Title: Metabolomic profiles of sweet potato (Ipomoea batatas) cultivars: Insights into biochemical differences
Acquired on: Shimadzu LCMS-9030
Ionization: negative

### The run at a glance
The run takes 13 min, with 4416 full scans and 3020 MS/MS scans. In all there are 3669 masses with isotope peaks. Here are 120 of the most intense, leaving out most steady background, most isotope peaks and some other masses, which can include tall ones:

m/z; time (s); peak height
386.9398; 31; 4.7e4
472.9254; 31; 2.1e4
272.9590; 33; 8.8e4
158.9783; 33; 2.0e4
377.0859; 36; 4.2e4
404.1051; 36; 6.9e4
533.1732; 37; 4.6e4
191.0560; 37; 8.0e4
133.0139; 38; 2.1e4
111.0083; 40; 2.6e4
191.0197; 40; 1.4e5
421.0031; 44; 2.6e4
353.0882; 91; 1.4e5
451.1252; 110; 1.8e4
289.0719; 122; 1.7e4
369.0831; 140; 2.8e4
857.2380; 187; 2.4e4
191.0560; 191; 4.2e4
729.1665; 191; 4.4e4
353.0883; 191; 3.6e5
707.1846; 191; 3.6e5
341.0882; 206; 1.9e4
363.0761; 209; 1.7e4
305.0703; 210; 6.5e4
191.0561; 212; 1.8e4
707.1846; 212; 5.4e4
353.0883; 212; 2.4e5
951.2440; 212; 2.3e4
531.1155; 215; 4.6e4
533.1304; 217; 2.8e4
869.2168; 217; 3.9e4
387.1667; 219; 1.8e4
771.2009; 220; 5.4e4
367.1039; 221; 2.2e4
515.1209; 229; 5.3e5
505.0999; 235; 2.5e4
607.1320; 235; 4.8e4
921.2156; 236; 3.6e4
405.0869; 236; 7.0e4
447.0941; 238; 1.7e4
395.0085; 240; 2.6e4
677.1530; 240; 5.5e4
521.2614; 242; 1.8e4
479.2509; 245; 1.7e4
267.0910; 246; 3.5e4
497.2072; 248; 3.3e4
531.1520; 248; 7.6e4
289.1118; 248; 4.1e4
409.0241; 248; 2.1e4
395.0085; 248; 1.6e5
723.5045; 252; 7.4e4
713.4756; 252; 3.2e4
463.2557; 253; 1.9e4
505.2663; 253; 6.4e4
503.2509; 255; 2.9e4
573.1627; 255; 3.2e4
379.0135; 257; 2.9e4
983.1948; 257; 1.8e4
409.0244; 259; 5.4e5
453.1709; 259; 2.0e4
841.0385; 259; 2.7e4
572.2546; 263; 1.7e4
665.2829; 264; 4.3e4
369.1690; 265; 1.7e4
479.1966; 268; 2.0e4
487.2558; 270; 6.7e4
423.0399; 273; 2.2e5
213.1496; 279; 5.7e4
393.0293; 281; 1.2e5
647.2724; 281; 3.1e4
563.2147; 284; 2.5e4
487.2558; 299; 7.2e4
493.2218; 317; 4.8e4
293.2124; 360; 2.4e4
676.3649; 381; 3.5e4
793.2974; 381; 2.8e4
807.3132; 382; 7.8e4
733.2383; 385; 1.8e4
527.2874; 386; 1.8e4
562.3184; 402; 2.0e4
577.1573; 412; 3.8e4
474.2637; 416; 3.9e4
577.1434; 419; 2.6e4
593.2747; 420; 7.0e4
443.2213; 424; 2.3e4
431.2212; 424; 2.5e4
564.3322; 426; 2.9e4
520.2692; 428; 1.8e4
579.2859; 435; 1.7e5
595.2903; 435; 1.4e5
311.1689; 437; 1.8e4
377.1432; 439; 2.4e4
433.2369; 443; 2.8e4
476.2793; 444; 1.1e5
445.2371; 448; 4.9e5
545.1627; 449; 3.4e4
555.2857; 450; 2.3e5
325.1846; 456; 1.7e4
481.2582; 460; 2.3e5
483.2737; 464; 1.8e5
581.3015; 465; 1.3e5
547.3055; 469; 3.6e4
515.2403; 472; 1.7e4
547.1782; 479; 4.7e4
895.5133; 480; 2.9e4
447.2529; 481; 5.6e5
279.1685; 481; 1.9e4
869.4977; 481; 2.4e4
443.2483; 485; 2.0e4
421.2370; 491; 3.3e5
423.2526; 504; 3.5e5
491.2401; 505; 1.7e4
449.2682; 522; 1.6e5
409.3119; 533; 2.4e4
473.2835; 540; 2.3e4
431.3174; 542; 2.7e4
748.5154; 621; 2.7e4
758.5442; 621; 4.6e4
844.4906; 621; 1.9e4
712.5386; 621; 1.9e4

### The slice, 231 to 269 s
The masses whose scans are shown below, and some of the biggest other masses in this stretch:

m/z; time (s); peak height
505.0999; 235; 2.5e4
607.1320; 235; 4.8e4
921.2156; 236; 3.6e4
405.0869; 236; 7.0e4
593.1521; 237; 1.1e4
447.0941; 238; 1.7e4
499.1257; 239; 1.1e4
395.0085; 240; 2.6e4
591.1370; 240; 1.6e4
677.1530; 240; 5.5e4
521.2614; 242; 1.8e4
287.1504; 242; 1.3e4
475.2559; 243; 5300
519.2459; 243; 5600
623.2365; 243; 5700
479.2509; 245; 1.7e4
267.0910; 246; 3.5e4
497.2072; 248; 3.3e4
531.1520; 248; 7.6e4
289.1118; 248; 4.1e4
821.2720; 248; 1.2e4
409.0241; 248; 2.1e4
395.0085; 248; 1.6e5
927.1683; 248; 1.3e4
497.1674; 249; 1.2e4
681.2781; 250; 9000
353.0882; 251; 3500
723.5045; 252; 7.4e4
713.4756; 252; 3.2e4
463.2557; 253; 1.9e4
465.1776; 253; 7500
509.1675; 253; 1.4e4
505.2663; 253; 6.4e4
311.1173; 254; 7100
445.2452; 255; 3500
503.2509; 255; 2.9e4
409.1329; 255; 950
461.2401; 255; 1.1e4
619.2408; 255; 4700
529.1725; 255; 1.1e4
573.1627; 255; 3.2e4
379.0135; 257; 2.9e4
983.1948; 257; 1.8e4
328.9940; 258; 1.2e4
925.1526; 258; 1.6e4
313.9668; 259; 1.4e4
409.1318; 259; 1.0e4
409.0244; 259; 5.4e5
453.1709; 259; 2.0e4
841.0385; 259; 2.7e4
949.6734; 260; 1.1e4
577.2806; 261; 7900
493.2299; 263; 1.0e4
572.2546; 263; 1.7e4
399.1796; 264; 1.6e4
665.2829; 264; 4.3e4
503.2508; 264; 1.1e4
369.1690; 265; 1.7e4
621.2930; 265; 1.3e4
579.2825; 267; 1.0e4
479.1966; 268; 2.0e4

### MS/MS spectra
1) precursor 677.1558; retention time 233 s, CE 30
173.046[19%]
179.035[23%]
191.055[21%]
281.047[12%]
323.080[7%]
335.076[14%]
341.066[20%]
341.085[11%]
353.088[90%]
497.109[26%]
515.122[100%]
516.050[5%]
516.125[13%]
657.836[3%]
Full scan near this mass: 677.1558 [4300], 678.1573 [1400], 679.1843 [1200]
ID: Ion formula C34H29O15-; adduct and structure open. Estimated probability 1.00. Likely class: Organooxygen compounds.
Assigned peaks: 497.109 C25H21O11-; 353.088 C16H17O9-; 341.066 C18H13O7-; 335.076 C16H15O8-; 191.055 C7H11O6-; 179.035 C9H7O4-; 173.046 C7H9O5-

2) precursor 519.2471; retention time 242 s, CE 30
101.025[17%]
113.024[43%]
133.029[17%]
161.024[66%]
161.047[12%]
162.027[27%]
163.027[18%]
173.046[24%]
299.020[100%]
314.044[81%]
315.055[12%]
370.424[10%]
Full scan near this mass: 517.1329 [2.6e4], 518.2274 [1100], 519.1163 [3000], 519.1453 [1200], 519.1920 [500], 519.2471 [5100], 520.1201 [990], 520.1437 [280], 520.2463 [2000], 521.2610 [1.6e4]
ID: Small ions: 113.024 C5H5O3-, 101.025 C4H5O3-. No confident formula. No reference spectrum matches.

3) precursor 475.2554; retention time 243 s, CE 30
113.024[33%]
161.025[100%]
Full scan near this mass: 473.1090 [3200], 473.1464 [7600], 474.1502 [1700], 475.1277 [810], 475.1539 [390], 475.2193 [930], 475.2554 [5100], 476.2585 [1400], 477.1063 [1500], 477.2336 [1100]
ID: Likely formula C23H40O10 ([M-H]-, ion C23H39O10-). This ion alone may not settle the call. Estimated probability 0.76.
Assigned peaks: 161.025 C9H5O3-; 113.024 C5H5O3-

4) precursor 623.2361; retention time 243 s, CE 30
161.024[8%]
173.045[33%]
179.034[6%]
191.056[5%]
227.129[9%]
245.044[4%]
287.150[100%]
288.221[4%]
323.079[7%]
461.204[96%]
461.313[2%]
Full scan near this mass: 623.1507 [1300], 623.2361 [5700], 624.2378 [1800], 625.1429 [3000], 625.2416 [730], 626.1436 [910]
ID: Likely formula C30H40O14 ([M-H]-, ion C30H39O14-). Estimated probability 0.88.
Assigned peaks: 461.204 C21H33O11-; 287.150 C14H23O6-; 227.129 C12H19O4-; 191.056 C7H11O6-; 179.034 C9H7O4-; 173.045 C7H9O5-; 161.024 C9H5O3-

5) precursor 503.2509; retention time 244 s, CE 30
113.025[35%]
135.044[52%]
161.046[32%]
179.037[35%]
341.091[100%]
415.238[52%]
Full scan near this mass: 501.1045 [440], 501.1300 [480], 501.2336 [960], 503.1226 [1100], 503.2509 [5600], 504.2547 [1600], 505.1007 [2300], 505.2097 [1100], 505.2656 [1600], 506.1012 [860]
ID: Best ion formula, uncertain: C24H39O11-. This scan alone may not settle the call. Much of the strong signal is not assigned to this ion.

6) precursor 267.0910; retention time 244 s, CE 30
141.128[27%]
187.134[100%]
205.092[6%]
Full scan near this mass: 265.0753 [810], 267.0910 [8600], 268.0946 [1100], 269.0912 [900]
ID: Likely formula C10H20O6S ([M-H]-, ion C10H19O6S-). Estimated probability 0.74.
Assigned peaks: 187.134 C10H19O3- (SO3 lost); 141.128 C9H17O-

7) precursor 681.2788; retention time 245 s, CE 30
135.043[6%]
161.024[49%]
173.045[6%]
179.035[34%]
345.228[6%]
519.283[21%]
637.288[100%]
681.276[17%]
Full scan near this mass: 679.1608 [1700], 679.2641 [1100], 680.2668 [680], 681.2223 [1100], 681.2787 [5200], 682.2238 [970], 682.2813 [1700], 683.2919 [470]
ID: Likely formula C33H46O15 ([M-H]-, ion C33H45O15-). Estimated probability 0.80.
Assigned peaks: 681.276 C33H45O15- (precursor); 637.288 C32H45O13- (CO2 lost); 345.228 C18H33O6-; 179.035 C9H7O4-; 173.045 C7H9O5-; 161.024 C9H5O3-

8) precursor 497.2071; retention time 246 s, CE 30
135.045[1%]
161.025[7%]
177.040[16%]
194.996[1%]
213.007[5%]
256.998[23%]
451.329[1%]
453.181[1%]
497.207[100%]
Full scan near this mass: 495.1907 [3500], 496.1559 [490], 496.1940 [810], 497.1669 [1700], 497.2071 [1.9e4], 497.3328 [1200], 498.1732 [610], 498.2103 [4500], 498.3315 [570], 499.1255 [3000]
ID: Candidate ion formulas, none certain: C21H37O11S-, score 0.25. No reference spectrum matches.

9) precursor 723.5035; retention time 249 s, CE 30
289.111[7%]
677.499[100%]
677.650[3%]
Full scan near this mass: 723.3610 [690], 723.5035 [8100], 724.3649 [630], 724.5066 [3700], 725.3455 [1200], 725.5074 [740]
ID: No confident formula. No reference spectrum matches.

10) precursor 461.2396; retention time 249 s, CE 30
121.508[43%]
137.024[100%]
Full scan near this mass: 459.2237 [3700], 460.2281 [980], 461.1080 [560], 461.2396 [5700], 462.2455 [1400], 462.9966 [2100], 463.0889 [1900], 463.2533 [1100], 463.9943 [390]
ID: Ion formula C22H37O10-; adduct and structure open. This scan alone may not settle the call. Estimated probability 0.95.
Assigned peaks: 137.024 C7H5O3-

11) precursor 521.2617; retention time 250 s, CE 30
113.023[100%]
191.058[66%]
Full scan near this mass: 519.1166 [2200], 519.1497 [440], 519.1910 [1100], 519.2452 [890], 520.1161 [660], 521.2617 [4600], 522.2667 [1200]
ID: Appears at about the same time as scan 3, and together they fit one molecule, C23H40O10, as [M-H]- there and [M+HCOO]- here. That would make the ion C24H41O12-.
Assigned peaks: 113.023 C5H5O3-

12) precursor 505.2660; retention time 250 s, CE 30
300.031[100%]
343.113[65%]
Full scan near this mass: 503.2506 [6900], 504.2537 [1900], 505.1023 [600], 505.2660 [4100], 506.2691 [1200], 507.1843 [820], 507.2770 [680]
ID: Best ion formula, uncertain: C24H41O11-. This scan alone may not settle the call. Much of the strong signal is not assigned to this ion.

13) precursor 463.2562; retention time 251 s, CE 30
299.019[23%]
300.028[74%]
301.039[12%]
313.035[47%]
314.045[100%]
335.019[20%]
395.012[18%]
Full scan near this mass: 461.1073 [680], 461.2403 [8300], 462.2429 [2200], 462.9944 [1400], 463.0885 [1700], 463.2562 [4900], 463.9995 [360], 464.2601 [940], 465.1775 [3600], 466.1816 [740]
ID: Best ion formula, uncertain: C22H39O10-. This scan alone may not settle the call. Much of the strong signal is not assigned to this ion.

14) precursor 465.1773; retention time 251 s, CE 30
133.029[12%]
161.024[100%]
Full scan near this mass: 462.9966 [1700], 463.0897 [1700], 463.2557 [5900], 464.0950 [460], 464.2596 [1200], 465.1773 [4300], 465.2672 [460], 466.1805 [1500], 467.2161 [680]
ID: Likely formula C23H30O10 ([M-H]-, ion C23H29O10-). Estimated probability 0.82. Likely class: Cinnamic acids and derivatives.
Assigned peaks: 161.024 C9H5O3-; 133.029 C8H5O2-

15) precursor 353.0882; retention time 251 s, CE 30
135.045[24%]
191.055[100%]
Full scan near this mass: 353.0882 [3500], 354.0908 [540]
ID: Likely Chlorogenic Acid, O=C(C=Cc1ccc(O)c(O)c1)OC1CC(O)(C(=O)O)CC(O)C1O (C16H18O9, [M-H]-). Estimated probability 0.88.
Assigned peaks: 191.055 C7H11O6- quinate; 135.045 C8H7O2- (piece *C=Cc1ccc(O)c(O)c1)
Chance of each structure for C16H18O9 [M-H]-: Chlorogenic Acid, O=C(C=Cc1ccc(O)c(O)c1)OC1CC(O)(C(=O)O)CC(O)C1O 88%; other 12%

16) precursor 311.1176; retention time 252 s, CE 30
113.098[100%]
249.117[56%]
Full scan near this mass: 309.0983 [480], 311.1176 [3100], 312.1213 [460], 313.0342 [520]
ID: Best ion formula, uncertain: C12H23O7S-. This scan alone may not settle the call.

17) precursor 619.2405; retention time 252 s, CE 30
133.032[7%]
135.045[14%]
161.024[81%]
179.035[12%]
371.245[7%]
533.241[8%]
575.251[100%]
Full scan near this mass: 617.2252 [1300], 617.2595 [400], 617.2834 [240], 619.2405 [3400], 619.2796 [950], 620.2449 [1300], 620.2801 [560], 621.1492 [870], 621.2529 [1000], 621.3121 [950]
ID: Best ion formula, uncertain: C31H39O13-. Estimated probability 0.60.
Assigned peaks: 575.251 C30H39O11- (CO2 lost); 179.035 C9H7O4-; 161.024 C9H5O3-; 135.045 C8H7O2-

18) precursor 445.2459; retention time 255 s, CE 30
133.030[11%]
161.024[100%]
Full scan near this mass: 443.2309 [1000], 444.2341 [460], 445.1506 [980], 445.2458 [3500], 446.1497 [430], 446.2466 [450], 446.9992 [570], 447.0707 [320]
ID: Best ion formula, uncertain: C22H37O9-. This ion alone may not settle the call. Estimated probability 0.87.
Assigned peaks: 161.024 C9H5O3-; 133.030 C8H5O2-

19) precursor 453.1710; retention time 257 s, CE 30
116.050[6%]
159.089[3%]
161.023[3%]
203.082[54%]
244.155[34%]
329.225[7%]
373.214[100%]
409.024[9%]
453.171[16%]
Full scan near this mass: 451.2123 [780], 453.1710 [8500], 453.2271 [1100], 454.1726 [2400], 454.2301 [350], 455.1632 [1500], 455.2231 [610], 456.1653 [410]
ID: Likely formula C21H30N2O7S ([M-H]-, ion C21H29N2O7S-). Estimated probability 0.84.
Assigned peaks: 453.171 C21H29N2O7S- (precursor); 373.214 C21H29N2O4- (SO3 lost); 329.225 C20H29N2O2-; 244.155 C12H22NO4-; 203.082 C11H11N2O2-; 116.050 C8H6N-
Chance of each structure for C21H30N2O7S [M-H]-: O=C(CCCCCCCCCOS(=O)(=O)O)NC(Cc1c[nH]c2ccccc12)C(=O)O (in silico) 13%; CC(CCCCCCCC(=O)NC(Cc1c[nH]c2ccccc12)C(=O)O)OS(=O)(=O)O (in silico) 5%; other 82%

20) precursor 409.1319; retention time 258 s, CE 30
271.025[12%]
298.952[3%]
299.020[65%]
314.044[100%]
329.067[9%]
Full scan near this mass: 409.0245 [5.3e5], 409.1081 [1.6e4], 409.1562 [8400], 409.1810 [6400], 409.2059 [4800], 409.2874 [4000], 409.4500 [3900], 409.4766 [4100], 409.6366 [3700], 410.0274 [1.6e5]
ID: Candidate ion formulas, none certain: C24H17N4O3-, score 0.63; C23H21O7-, score 0.23. Top candidate: [M-H]- of C24H18N4O3. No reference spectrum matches. The spectrum may be mixed.

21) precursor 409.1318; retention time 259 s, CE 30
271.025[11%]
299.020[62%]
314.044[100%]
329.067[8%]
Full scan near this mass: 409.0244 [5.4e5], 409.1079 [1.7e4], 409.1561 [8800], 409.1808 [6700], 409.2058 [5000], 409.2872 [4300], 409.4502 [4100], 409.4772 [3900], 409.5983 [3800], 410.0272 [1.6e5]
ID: Candidate ion formulas, none certain: C24H17N4O3-, score 0.61; C23H21O7-, score 0.18. Top candidate: [M-H]- of C24H18N4O3. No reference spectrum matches. The spectrum may be mixed.

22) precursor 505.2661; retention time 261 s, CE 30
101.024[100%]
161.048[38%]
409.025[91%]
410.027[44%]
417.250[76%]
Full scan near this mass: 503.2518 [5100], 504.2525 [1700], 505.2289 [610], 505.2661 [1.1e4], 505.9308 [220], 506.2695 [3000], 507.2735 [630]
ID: Best ion formula, uncertain: C24H41O11-. Estimated probability 0.86.
Assigned peaks: 417.250 C21H37O8- (C3H4O3 lost); 101.024 C4H5O3-

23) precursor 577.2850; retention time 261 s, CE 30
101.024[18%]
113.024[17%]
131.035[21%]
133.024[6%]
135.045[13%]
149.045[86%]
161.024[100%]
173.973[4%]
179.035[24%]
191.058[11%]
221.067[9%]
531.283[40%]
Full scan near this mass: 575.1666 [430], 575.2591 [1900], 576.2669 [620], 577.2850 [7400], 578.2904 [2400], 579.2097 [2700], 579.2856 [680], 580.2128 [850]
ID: Small ions: 131.035 C5H7O4-, 113.024 C5H5O3-, 101.024 C4H5O3-. No confident formula. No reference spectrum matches.

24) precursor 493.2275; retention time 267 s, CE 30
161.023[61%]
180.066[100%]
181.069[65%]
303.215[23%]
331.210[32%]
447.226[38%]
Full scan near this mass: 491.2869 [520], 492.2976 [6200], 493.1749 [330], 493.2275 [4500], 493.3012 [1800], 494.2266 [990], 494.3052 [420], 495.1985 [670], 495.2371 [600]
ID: Best ion formula, uncertain: C22H37O12-. This scan alone may not settle the call.

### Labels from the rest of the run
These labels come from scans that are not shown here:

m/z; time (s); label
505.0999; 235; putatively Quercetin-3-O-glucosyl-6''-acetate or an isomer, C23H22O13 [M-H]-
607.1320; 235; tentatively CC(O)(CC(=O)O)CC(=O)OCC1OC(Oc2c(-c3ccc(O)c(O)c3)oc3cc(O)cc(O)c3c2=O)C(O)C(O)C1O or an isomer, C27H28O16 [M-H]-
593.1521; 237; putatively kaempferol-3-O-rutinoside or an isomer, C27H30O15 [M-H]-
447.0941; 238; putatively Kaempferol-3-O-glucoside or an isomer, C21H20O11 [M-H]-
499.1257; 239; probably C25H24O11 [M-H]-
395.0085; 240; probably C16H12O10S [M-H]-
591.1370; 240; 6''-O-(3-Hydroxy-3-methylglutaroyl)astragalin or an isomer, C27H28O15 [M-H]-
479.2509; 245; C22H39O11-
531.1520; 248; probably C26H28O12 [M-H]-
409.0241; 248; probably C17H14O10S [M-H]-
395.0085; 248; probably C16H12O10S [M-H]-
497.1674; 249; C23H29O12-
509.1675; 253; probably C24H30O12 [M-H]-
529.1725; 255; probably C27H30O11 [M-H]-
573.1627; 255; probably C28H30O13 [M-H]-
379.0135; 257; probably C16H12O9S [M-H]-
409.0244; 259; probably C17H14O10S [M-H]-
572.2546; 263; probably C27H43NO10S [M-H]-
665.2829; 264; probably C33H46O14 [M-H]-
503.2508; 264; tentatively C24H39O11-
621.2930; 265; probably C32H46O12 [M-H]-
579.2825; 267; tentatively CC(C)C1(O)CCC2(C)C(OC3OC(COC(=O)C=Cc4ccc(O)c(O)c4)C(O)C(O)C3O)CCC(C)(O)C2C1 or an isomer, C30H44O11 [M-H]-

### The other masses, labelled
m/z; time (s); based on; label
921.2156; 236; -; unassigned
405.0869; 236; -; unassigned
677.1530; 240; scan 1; C34H29O15-
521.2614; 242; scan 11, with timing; probably [M+HCOO]- of the molecule that gives 475.2559 (C23H40O10)
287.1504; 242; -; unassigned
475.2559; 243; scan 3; probably C23H40O10 [M-H]-
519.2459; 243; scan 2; unassigned
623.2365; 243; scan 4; probably C30H40O14 [M-H]-
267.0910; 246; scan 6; probably C10H20O6S [M-H]-
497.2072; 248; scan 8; unassigned
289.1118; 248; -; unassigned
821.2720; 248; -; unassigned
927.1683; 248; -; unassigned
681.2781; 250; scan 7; probably C33H46O15 [M-H]-
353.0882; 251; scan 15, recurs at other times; likely Chlorogenic Acid, C16H18O9 [M-H]- (perhaps background, or a peak's tail)
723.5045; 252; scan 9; unassigned
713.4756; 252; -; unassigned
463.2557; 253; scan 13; tentatively C22H39O10- (the spectrum may be mixed)
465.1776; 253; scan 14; probably C23H30O10 [M-H]-
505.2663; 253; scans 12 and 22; tentatively C24H41O11- (the spectrum may be mixed)
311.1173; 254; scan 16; tentatively C12H23O7S-
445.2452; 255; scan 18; tentatively C22H37O9-
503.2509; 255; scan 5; tentatively C24H39O11- (the spectrum may be mixed)
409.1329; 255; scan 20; unassigned
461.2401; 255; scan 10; probably C22H37O10-
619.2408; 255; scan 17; tentatively C31H39O13-
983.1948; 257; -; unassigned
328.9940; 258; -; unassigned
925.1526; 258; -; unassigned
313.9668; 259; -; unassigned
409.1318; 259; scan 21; unassigned
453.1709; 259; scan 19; probably C21H30N2O7S [M-H]-
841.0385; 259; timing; probably [2M+Na-2H]- of the molecule that gives 409.0244 (C17H14O10S)
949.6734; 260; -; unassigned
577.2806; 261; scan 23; unassigned
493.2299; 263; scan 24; tentatively C22H37O12-
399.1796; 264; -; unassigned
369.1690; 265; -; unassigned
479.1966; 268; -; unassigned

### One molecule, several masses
- At 243 s, 2 masses probably come from one molecule, C23H40O10: 475.2559 [M-H]- and 521.2614 [M+HCOO]-.
- At 259 s, 2 masses probably come from one molecule, C17H14O10S: 409.0244 [M-H]- and 841.0385 [2M+Na-2H]-.